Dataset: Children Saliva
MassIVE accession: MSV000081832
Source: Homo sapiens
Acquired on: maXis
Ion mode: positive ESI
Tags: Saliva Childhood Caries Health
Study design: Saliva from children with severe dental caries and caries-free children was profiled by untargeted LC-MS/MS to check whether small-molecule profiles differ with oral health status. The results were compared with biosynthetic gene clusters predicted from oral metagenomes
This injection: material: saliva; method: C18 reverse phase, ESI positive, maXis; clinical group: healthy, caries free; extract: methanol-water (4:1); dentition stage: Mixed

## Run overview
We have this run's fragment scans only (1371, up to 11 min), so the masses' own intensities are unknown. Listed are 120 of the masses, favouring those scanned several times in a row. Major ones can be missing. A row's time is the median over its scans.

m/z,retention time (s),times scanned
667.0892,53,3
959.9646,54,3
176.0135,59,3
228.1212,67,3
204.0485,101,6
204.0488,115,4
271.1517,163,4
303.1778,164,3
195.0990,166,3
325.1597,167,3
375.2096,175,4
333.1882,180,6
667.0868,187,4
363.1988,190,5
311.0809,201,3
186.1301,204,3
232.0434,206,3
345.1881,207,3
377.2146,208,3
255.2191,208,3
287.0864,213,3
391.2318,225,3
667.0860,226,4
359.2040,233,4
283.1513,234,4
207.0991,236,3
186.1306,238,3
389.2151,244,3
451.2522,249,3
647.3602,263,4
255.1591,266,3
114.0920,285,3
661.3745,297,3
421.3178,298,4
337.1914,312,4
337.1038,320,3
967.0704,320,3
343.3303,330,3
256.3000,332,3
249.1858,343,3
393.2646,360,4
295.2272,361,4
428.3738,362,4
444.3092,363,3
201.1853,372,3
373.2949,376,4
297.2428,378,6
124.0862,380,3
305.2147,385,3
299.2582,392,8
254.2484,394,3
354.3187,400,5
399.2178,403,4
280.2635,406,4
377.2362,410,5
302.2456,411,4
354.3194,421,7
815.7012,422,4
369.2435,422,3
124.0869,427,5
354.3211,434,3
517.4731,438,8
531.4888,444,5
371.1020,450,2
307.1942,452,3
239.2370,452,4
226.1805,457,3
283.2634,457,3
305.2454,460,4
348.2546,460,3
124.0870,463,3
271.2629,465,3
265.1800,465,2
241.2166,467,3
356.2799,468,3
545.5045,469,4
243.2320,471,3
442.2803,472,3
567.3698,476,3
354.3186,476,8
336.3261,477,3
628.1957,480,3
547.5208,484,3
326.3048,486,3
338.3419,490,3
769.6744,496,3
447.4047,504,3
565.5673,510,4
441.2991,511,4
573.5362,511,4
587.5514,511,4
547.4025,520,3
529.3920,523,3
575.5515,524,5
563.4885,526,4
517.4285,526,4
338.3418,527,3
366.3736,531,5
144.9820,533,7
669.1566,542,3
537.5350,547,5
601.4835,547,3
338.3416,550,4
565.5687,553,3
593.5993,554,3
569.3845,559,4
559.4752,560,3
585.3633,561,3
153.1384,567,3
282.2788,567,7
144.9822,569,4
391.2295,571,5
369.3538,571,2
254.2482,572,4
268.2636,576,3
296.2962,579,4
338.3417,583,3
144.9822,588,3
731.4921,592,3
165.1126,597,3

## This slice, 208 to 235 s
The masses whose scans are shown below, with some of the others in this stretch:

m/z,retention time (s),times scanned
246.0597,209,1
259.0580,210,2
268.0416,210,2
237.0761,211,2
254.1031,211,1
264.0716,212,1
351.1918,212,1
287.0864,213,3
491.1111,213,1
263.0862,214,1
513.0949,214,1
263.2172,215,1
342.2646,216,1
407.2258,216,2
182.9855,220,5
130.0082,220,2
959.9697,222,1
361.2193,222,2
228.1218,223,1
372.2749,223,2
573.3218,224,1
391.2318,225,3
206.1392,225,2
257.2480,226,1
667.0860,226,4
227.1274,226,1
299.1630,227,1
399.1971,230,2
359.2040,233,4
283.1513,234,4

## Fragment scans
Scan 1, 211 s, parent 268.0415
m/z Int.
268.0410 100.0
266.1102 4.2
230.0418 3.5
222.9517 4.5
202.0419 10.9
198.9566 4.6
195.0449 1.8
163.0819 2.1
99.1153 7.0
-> The ion is C10H12FNNaO3S+. This ion alone may not settle the call.

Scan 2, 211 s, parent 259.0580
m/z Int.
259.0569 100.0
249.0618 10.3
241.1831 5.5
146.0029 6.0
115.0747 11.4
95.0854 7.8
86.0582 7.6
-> Ion formula probably C12H12NaO5+. This ion alone may not settle the call.

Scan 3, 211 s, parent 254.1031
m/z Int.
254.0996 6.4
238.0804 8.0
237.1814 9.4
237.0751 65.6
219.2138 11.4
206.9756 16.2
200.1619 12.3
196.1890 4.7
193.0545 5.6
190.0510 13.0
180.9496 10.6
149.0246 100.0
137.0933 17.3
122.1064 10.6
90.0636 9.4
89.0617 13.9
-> Ion formula probably C12H16NO5+.

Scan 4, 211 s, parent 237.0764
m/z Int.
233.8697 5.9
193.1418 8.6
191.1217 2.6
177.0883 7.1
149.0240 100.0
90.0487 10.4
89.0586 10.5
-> Ion formula probably C12H13O5+. Confidence 0.79.
Annotated peaks: 89.0586 C4H9O2+ | 149.0240 C8H5O3+

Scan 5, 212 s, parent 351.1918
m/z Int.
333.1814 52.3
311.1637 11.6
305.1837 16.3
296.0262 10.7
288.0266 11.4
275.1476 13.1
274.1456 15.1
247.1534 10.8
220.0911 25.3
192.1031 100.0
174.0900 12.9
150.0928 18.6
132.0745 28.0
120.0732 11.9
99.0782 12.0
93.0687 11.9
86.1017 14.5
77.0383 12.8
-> C18H27N2O5+; most likely C18H26N2O5 as [M+H]+. No structure assigned. Confidence 0.82.
Annotated peaks: 77.0383 C6H5+ | 93.0687 C7H9+ | 174.0900 C11H12NO+ | 192.1031 C11H14NO2+ | 247.1534 C12H23O5+ | 305.1837 C17H25N2O3+ | 333.1814 C18H25N2O4+

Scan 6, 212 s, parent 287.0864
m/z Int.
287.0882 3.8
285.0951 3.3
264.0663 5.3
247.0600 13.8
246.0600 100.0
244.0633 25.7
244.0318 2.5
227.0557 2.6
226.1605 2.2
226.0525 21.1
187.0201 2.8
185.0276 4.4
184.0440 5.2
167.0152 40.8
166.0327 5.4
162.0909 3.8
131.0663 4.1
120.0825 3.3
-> The ion is C12H16FN2O3S+. This ion alone may not settle the call. Confidence 0.95.
Annotated peaks: 167.0152 C8H7O2S+ | 184.0440 C5H11FNO3S+ | 185.0276 C8H9O3S+ | 226.0525 C10H12NO3S+ | 246.0600 C10H13FNO3S+ | 287.0882 precursor

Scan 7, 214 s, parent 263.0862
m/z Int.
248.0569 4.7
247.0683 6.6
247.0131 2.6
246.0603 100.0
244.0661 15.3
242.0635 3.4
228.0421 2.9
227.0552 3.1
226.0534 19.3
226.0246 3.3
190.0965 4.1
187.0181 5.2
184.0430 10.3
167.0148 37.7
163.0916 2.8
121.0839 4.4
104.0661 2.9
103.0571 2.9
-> Likely 4-(2-acetamidoethyl)benzenesulfonyl fluoride, CC(=O)NCCc1ccc(S(=O)(=O)F)cc1 (C10H12FNO3S, [M+NH4]+). Confidence 0.73. Likely class: Benzene and substituted derivatives.
Structure candidates for C10H12FNO3S [M+NH4]+, most likely first: 4-(2-acetamidoethyl)benzenesulfonyl fluoride, CC(=O)NCCc1ccc(S(=O)(=O)F)cc1 73% | not listed 27%
Annotated peaks: 187.0181 C6H7N2O3S+ | 244.0661 C10H13FN2O2S+• | 246.0603 C10H13FNO3S+

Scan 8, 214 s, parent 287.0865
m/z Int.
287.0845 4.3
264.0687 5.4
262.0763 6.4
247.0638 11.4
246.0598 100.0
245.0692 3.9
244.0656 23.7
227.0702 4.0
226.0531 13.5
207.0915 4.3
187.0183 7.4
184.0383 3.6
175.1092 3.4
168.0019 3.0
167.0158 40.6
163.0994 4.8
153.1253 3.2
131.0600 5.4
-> The ion is C12H16FN2O3S+. This ion alone may not settle the call. Confidence 0.96.
Annotated peaks: 131.0600 C8H7N2+ | 167.0158 C8H7O2S+ | 187.0183 C6H7N2O3S+ | 207.0915 C11H12FN2O+ | 226.0531 C10H12NO3S+ | 246.0598 C10H13FNO3S+ | 287.0845 precursor

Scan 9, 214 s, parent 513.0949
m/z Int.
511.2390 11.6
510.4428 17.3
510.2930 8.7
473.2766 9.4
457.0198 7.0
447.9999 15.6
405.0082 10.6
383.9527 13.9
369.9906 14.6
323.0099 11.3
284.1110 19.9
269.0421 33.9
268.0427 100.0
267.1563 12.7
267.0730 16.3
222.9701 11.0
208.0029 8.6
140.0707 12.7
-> Elutes with scan 7, and together they fit one molecule, C10H12FNO3S, as [M+NH4]+ there and [2M+Na]+ here. Tentatively 4-(2-acetamidoethyl)benzenesulfonyl fluoride, CC(=O)NCCc1ccc(S(=O)(=O)F)cc1 (C10H12FNO3S, [2M+Na]+). This ion alone may not settle the call. Confidence 0.69.
Annotated peaks: 383.9527 C13H7F2NaO6S2+•

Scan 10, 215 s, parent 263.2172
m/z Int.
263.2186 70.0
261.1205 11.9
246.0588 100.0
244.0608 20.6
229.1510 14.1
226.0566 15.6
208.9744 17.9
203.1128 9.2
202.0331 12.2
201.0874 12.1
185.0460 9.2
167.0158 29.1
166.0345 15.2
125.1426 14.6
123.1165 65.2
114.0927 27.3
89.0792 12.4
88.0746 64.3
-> Not annotated.

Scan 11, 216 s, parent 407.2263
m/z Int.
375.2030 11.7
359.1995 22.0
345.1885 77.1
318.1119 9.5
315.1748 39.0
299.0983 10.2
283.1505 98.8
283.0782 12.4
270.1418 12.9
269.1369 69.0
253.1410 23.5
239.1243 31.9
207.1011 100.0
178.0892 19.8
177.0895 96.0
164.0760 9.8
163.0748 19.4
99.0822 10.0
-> Ion formula probably C15H31N6O7+. Confidence 0.63.
Structure candidates for C15H30N6O7 [M+H]+, most likely first: COCOCN(COC)c1nc(N(CO)COC)nc(N(COC)COC)n1 26% | not listed 74%
Annotated peaks: 163.0748 C10H11O2+ | 177.0895 C9H11N3O+• | 239.1243 C8H19N2O6+ | 253.1410 C12H19N3O3+• | 283.1505 C10H23N2O7+ | 345.1885 C13H25N6O5+

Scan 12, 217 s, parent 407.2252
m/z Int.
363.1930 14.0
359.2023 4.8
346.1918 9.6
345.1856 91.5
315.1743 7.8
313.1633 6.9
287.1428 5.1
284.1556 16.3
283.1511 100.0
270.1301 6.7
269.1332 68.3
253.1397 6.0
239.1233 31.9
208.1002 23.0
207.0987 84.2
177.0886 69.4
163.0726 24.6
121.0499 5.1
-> C15H31N6O7+; most likely C15H30N6O7 as [M+H]+. No structure assigned. Confidence 0.72.
Structure candidates for C15H30N6O7 [M+H]+, most likely first: COCOCN(COC)c1nc(N(CO)COC)nc(N(COC)COC)n1 49% | not listed 51%
Annotated peaks: 163.0726 C6H7N6+ | 177.0886 C7H9N6+ | 239.1233 C8H19N2O6+ | 253.1397 C9H21N2O6+ | 269.1332 C9H21N2O7+ | 270.1301 C8H20N3O7+ | 283.1511 C10H23N2O7+ | 345.1856 C13H25N6O5+ | 359.2023 C14H27N6O5+

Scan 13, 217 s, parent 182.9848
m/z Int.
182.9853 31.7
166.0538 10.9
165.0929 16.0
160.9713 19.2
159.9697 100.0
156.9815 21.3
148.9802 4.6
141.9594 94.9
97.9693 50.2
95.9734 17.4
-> Likely inorganic or metal-containing ion. Confidence 0.80.

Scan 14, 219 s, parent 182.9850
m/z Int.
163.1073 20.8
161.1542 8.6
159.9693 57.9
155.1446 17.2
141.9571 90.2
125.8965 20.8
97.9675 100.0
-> Likely inorganic or metal-containing ion. A better scan would help confirm this. Confidence 0.76.

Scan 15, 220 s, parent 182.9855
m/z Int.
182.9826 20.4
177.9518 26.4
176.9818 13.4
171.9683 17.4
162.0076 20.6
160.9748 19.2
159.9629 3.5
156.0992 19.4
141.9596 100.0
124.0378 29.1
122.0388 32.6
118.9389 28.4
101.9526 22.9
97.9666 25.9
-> Likely inorganic or metal-containing ion. A better scan would help confirm this. Confidence 0.78.

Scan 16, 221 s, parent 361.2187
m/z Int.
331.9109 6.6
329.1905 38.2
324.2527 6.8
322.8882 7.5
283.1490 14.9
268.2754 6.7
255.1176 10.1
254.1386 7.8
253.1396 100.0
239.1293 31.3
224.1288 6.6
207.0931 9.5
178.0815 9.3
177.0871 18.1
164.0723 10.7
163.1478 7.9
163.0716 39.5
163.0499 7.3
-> Ion formula probably C14H29N6O5+. A better scan would help confirm this. Confidence 0.72.
Annotated peaks: 163.0499 C8H7N2O2+ | 178.0815 C5H12N3O4+

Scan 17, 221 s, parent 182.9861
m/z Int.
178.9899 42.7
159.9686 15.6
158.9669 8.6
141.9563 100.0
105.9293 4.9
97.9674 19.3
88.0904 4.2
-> Reads as iron adduct ion (FeC5H7N2O2+). Confidence 0.70.

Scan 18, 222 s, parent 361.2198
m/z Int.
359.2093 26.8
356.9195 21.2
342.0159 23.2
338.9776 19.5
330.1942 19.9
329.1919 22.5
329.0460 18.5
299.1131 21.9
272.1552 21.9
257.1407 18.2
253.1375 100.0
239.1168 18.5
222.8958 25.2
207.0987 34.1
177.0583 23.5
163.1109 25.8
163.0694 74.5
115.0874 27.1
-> C14H29N6O5+; most likely C14H28N6O5 as [M+H]+. No structure assigned. A better scan would help confirm this. Confidence 0.76.
Structure candidates for C14H28N6O5 [M+H]+, most likely first: CCN(COC)c1nc(N(CO)COC)nc(N(COC)COC)n1 7% | COCN(COC)c1nc(N(C)CCO)nc(N(COC)COC)n1 3% | COCN(C)c1nc(N(CCO)COC)nc(N(COC)COC)n1 3% | COCN(C)c1nc(N(CCO)COC)nc(N(CCO)COC)n1 3% | not listed 84%
Annotated peaks: 115.0874 C5H11N2O+ | 207.0987 C7H15N2O5+ | 329.1919 C13H25N6O4+

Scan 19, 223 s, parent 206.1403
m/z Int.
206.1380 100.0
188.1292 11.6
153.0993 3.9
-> Ion formula probably C9H20NO4+. A better scan would help confirm this. Confidence 0.84.
Structure candidates for C9H19NO4 [M+H]+, most likely first: Dexpanthenol, CC(C)(CO)C(O)C(=O)NCCCO 23% | 2-(hydroxymethyl)-6-propylpiperidine-3,4,5-triol, CCCC1NC(CO)C(O)C(O)C1O 4% | 2-propylazepane-3,4,5,6-tetrol, CCCC1NCC(O)C(O)C(O)C1O 3% | not listed 70%
Annotated peaks: 188.1292 C9H18NO3+ | 206.1380 precursor

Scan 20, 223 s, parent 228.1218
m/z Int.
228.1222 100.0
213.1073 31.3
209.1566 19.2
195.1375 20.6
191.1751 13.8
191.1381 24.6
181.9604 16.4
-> Ion formula probably C9H19NNaO4+. This ion alone may not settle the call. Much of the strong signal is not assigned to this ion.

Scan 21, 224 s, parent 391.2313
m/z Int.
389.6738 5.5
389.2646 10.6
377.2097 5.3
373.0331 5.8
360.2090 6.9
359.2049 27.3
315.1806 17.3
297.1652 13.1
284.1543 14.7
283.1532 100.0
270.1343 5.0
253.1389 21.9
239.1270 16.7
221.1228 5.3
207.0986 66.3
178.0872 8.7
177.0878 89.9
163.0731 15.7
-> [M+H]+ of C15H30N6O6. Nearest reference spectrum Hexa(methoxymethyl)melamine, COCN(COC)c1nc(N(COC)COC)nc(N(COC)COC)n1; the fit is partial, so an isomer is as likely.
Annotated peaks: 253.1389 C9H21N2O6+ | 283.1532 C13H21N3O4+• | 315.1806 C14H25N3O5+• | 359.2049 C14H27N6O5+

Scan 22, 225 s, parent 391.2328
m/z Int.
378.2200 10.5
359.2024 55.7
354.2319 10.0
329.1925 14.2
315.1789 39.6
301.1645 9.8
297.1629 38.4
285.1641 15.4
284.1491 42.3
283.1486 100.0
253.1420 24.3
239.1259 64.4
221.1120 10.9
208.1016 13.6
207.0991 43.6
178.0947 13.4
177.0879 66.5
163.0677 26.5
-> Ion formula probably C15H31N6O6+. Confidence 0.54. Likely class: Organonitrogen compounds.
Structure candidates for C15H30N6O6 [M+H]+, most likely first: Hexa(methoxymethyl)melamine, COCN(COC)c1nc(N(COC)COC)nc(N(COC)COC)n1 43% | not listed 57%
Annotated peaks: 207.0991 C8H11N6O+ | 221.1120 C8H17N2O5+ | 239.1259 C11H17N3O3+• | 329.1925 C13H25N6O4+ | 359.2024 C14H27N6O5+

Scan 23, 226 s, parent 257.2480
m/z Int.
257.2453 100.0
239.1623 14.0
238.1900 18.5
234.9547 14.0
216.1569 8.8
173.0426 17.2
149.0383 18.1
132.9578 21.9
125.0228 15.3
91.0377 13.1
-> Ion formula probably C16H33O2+. Much of the strong signal is not assigned to this ion.

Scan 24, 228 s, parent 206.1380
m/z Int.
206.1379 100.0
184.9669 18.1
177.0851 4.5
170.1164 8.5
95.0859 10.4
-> Ion formula probably C9H20NO4+. A better scan would help confirm this.

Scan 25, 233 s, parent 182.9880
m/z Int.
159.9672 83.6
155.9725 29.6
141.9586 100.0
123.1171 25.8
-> Likely inorganic or metal-containing ion. Confidence 0.80.

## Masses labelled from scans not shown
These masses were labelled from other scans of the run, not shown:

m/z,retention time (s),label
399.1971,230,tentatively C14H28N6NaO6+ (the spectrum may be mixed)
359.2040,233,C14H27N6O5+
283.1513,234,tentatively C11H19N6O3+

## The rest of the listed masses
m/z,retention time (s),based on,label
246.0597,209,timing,probably [M+H]+ of the molecule that gives 263.0862 (likely 4-(2-acetamidoethyl)benzenesulfonyl fluoride)
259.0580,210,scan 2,tentatively C12H12NaO5+
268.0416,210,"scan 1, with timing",probably [M+Na]+ of the molecule that gives 263.0862 (likely 4-(2-acetamidoethyl)benzenesulfonyl fluoride)
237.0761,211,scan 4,tentatively C12H13O5+
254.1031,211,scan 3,tentatively C12H16NO5+
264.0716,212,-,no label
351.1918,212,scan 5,probably C18H26N2O5 [M+H]+
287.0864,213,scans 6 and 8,probably C12H16FN2O3S+
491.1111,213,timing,probably [2M+H]+ of the molecule that gives 263.0862 (likely 4-(2-acetamidoethyl)benzenesulfonyl fluoride)
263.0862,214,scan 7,"likely 4-(2-acetamidoethyl)benzenesulfonyl fluoride, C10H12FNO3S [M+NH4]+"
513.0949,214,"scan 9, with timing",probably [2M+Na]+ of the molecule that gives 263.0862 (likely 4-(2-acetamidoethyl)benzenesulfonyl fluoride)
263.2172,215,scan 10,no label
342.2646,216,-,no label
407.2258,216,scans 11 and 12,probably C15H30N6O7 [M+H]+
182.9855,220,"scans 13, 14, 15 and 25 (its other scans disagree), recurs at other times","probably an inorganic or metal-containing ion (perhaps background, or a peak's tail)"
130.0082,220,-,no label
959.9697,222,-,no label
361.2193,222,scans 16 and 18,probably C14H28N6O5 [M+H]+
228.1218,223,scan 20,tentatively C9H19NNaO4+ (the spectrum may be mixed)
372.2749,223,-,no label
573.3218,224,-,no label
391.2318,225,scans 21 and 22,"tentatively Hexa(methoxymethyl)melamine or an isomer, C15H30N6O6 [M+H]+, usually a lab contaminant"
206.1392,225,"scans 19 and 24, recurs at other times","tentatively C9H20NO4+ (perhaps background, or a peak's tail)"
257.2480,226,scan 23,tentatively C16H33O2+ (the spectrum may be mixed)
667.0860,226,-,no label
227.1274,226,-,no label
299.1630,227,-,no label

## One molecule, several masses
- At 214 s, 5 masses probably come from one molecule, likely 4-(2-acetamidoethyl)benzenesulfonyl fluoride (C10H12FNO3S): 263.0862 [M+NH4]+, 246.0597 [M+H]+, 268.0416 [M+Na]+, 491.1111 [2M+H]+ and 513.0949 [2M+Na]+.